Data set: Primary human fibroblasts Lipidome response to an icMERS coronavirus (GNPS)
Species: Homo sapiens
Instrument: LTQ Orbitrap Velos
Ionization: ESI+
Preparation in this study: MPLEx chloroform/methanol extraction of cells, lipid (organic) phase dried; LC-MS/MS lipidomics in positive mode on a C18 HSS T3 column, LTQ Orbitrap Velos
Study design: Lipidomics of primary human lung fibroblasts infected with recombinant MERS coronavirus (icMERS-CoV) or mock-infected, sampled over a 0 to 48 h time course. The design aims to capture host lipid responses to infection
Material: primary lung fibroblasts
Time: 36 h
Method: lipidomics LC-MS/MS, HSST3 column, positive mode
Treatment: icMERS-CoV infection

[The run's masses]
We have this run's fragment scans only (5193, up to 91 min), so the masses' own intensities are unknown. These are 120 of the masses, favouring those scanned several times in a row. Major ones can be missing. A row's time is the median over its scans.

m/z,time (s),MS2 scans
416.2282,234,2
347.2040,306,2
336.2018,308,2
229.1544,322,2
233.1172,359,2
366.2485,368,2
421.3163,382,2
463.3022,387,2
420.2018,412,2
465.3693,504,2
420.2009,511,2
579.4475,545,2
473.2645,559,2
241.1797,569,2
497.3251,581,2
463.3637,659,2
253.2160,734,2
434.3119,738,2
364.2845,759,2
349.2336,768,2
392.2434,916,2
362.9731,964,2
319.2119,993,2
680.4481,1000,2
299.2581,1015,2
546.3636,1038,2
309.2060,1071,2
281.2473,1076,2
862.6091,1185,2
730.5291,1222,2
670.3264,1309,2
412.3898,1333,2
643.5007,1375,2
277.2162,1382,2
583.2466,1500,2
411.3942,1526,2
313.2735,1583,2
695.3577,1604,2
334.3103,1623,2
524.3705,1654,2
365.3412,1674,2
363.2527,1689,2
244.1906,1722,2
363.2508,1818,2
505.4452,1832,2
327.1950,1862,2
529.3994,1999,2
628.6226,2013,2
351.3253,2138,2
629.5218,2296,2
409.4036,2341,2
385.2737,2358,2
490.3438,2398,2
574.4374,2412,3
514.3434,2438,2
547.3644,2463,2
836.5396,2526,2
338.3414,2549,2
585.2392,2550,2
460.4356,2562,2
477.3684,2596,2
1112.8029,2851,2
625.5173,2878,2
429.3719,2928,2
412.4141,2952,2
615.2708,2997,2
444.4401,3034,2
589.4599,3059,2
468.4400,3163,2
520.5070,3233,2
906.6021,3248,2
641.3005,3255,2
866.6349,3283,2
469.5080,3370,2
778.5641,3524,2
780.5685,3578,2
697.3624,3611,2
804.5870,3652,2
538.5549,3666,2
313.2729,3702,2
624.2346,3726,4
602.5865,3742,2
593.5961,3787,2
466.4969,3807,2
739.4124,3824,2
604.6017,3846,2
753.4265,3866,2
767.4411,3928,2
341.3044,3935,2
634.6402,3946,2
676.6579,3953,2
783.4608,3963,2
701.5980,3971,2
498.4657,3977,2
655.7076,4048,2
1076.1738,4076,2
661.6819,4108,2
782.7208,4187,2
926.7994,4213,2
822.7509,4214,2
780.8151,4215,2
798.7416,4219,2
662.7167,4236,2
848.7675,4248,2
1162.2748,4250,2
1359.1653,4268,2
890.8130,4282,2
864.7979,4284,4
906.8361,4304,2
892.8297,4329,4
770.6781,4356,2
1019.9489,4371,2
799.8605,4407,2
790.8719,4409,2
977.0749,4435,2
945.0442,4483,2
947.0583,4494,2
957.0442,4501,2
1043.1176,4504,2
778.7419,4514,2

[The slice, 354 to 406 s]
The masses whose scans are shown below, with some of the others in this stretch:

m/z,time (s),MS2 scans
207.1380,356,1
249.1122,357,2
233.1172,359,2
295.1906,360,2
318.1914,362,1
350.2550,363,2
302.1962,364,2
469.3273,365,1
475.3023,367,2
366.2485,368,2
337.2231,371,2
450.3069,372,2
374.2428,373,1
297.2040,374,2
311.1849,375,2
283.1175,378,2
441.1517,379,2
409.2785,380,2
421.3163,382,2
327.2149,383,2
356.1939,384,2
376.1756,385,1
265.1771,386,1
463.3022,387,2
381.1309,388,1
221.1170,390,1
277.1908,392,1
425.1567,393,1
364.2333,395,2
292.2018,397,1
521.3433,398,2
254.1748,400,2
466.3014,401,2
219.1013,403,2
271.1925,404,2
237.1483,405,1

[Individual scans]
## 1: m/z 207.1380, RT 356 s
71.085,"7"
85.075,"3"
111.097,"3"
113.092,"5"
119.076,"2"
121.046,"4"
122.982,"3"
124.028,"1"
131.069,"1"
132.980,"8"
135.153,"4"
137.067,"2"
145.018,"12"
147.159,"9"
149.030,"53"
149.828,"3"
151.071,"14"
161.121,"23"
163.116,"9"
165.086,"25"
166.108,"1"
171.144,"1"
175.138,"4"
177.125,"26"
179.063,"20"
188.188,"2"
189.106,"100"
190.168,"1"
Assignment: Ion formula C13H19O2+; adduct and structure open. This scan alone may not settle the call. Some main peaks are unassigned, so the spectrum may be mixed.

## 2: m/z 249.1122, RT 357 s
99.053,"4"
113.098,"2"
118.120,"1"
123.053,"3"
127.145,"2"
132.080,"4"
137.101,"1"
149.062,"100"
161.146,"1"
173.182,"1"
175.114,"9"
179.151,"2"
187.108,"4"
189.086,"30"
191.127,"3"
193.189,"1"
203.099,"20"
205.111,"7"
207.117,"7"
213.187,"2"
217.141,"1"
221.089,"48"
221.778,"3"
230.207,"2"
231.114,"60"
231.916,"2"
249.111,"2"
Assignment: Ion formula probably C14H17O4+. Some main peaks are unassigned, so the spectrum may be mixed.

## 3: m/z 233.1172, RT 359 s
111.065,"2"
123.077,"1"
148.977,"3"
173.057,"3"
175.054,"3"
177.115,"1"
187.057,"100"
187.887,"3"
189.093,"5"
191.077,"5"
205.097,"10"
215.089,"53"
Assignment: Ion formula C14H17O3+; adduct and structure open. This scan alone may not settle the call. Some main peaks are unassigned, so the spectrum may be mixed.

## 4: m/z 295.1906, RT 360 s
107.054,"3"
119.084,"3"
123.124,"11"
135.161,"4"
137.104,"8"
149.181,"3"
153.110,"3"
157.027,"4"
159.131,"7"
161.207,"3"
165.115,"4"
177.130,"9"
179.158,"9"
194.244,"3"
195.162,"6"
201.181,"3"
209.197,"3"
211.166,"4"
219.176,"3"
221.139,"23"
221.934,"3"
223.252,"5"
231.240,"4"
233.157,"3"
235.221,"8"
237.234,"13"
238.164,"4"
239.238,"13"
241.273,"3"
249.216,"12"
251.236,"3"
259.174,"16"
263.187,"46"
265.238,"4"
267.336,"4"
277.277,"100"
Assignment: Ion formula C17H27O4+; adduct and structure open. This scan alone may not settle the call. Some main peaks are unassigned, so the spectrum may be mixed.

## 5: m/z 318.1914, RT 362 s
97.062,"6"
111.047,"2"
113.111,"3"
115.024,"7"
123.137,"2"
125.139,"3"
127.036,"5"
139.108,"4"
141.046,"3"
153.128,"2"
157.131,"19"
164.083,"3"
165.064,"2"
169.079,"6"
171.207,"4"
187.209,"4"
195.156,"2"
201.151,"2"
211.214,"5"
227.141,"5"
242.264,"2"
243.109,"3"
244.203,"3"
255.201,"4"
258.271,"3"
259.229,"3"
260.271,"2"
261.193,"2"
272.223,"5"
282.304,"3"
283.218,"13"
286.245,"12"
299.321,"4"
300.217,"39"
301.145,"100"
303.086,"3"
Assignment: Ion formula probably C15H28NO6+. This scan alone may not settle the call.

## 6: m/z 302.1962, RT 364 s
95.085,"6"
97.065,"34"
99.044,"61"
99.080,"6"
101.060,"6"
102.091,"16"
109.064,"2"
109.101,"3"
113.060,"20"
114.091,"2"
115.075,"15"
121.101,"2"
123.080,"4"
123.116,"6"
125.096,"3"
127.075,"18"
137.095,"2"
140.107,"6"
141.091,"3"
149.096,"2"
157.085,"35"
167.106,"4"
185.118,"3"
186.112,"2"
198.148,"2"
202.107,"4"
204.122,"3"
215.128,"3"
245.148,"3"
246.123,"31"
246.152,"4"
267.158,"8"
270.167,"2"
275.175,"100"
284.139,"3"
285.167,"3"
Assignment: By mass alone: 123.116 C9H15+, 95.085 C7H11+.

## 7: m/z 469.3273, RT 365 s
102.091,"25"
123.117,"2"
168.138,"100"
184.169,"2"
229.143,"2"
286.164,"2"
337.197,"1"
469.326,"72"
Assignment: Formula candidates: C25H45N2O6+, score 0.22.

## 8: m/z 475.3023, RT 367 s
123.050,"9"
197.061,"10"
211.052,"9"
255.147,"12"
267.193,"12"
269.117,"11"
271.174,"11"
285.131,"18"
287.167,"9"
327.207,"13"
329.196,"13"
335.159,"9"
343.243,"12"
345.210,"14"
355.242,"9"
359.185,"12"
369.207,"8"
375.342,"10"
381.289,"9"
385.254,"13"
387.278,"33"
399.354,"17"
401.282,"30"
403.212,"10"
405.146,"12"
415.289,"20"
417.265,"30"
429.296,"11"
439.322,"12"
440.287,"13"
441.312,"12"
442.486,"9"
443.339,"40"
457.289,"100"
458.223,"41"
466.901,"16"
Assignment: Mass differences fit H2S to 441.312, CH2O2 to 429.296.

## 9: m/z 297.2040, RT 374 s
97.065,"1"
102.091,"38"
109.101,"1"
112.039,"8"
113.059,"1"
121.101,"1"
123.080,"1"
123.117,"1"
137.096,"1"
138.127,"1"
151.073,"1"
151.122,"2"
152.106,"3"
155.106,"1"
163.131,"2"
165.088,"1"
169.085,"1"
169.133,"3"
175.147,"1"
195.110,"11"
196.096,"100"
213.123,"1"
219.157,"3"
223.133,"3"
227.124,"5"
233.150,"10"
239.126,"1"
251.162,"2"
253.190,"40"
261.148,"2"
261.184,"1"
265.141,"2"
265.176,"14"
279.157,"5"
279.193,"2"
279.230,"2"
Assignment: No annotation.

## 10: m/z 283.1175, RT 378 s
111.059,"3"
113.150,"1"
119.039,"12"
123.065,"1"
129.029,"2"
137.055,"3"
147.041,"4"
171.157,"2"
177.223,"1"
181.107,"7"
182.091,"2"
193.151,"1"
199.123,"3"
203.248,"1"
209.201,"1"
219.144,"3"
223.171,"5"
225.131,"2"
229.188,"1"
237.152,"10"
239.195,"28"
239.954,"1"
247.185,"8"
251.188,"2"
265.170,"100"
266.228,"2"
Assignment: Ion formula probably C14H19O6+. This scan alone may not settle the call. Some main peaks are unassigned, so the spectrum may be mixed.

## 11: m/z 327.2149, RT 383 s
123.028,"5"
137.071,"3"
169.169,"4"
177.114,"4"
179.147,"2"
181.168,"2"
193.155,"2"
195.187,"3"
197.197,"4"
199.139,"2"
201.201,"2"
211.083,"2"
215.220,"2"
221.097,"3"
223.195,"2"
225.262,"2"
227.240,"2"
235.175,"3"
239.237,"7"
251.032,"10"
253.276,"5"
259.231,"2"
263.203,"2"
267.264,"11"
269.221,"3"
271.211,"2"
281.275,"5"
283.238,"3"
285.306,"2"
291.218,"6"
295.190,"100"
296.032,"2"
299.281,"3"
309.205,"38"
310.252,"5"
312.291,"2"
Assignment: Ion formula probably C18H31O5+.
Peak formulas, by exact mass:
  m/z 123.028 C3H7O5+
  m/z 239.237 C16H31O+ (C2O4 lost)
  m/z 295.190 C17H27O4+ (CH4O lost)
  m/z 309.205 C18H29O4+ (H2O lost)

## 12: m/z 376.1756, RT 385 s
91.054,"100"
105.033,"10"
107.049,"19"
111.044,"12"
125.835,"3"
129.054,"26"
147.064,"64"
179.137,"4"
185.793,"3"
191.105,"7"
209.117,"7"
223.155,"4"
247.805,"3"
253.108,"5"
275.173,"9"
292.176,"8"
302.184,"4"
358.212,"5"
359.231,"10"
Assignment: C20H26NO6+; most likely C20H22O6 as [M+NH4]+. No structure assigned.
Chance of each structure for C20H22O6 [M+NH4]+:
  OCC(O)C1OC(c2ccccc2)OC2COC(c3ccccc3)OC21 (13%)
  OC1COC(c2ccccc2)OC1C(O)C1COC(c2ccccc2)O1 (8%)
  OCC1OC(c2ccccc2)OC2C(CO)OC(c3ccccc3)OC12 (8%)
  OC(C1COC(c2ccccc2)O1)C(O)C1COC(c2ccccc2)O1 (7%)
  OC1COC(c2ccccc2)OC(C2COC(c3ccccc3)O2)C1O (5%)
  none of these (59%)
Peak formulas, by exact mass:
  m/z 91.054 C7H7+
  m/z 105.033 C7H5O+
  m/z 107.049 C7H7O+
  m/z 111.044 C6H7O2+
  m/z 129.054 C6H9O3+
  m/z 147.064 C6H11O4+
  m/z 191.105 C12H15O2+
  m/z 209.117 C12H17O3+

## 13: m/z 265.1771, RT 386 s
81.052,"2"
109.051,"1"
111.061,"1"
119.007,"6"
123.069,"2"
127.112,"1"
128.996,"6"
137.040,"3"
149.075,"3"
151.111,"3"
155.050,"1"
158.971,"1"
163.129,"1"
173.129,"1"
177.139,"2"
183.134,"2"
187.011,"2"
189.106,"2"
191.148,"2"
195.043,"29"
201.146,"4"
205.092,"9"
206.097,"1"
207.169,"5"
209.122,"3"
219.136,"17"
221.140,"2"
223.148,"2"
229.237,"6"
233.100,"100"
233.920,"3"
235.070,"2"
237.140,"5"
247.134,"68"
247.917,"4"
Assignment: Ion formula probably C16H25O3+. The call may need more than this one scan. Some main peaks are unassigned, so the spectrum may be mixed.

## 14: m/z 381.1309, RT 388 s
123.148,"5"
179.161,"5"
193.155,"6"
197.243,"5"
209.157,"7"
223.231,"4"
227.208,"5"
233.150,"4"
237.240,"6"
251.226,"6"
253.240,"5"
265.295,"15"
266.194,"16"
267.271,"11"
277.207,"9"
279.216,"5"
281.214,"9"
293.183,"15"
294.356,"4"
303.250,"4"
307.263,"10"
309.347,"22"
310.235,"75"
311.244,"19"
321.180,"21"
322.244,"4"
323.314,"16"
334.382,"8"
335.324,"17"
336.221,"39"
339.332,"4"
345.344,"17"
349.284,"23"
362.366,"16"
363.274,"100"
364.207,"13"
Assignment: Elutes with scan 12, and the two masses fit one molecule, C20H22O6, as [M+NH4]+ there and [M+Na]+ here. That would make the ion C20H22NaO6+.

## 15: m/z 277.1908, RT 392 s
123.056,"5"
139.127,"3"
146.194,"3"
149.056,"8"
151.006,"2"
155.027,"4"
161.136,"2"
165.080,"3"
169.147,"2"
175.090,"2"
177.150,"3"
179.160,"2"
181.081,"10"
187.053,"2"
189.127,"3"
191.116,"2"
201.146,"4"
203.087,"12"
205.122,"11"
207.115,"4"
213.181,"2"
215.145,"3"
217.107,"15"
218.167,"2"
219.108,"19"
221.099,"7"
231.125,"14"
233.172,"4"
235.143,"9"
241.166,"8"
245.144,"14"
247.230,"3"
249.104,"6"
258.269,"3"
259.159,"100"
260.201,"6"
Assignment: Ion formula probably C16H25N2O2+. This scan alone may not settle the call.

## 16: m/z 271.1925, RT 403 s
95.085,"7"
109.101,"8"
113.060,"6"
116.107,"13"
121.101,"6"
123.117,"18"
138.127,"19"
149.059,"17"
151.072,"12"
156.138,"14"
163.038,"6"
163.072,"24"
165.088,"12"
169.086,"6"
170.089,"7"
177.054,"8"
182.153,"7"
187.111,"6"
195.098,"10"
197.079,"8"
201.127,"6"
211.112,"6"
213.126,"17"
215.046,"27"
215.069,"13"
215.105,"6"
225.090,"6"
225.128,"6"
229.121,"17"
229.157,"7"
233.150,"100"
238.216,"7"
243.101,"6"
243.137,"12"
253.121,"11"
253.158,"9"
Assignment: By mass alone: 138.127 C9H16N+, 123.117 C9H15+, 121.101 C9H13+, 109.101 C8H13+, 95.085 C7H11+.

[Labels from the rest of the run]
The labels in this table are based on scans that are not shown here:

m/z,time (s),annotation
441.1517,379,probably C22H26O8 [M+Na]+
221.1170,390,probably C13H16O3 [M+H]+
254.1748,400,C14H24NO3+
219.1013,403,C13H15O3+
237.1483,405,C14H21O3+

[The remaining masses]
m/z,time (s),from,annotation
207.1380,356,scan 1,probably C13H19O2+ (the spectrum may be mixed)
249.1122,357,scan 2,tentatively C14H17O4+ (the spectrum may be mixed)
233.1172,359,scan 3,probably C14H17O3+ (the spectrum may be mixed)
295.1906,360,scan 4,probably C17H27O4+ (the spectrum may be mixed)
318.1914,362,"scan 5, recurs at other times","tentatively C15H28NO6+ (perhaps background, or a peak's tail)"
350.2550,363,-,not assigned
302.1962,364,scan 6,not assigned
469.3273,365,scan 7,not assigned
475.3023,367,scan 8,not assigned
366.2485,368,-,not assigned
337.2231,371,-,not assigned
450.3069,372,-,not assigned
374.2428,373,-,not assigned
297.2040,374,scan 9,not assigned
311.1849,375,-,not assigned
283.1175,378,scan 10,tentatively C14H19O6+ (the spectrum may be mixed)
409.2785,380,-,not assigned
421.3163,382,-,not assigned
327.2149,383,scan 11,tentatively C18H31O5+
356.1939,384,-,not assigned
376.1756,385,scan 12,probably C20H22O6 [M+NH4]+
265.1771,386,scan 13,tentatively C16H25O3+ (the spectrum may be mixed)
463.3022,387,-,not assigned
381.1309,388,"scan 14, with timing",probably [M+Na]+ of the molecule that gives 376.1756 (C20H22O6)
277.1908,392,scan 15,tentatively C16H25N2O2+
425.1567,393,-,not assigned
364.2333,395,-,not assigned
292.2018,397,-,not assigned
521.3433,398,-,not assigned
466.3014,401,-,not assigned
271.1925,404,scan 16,not assigned

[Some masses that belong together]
- At 385 s, 2 masses probably come from one molecule, C20H22O6: 376.1756 [M+NH4]+ and 381.1309 [M+Na]+.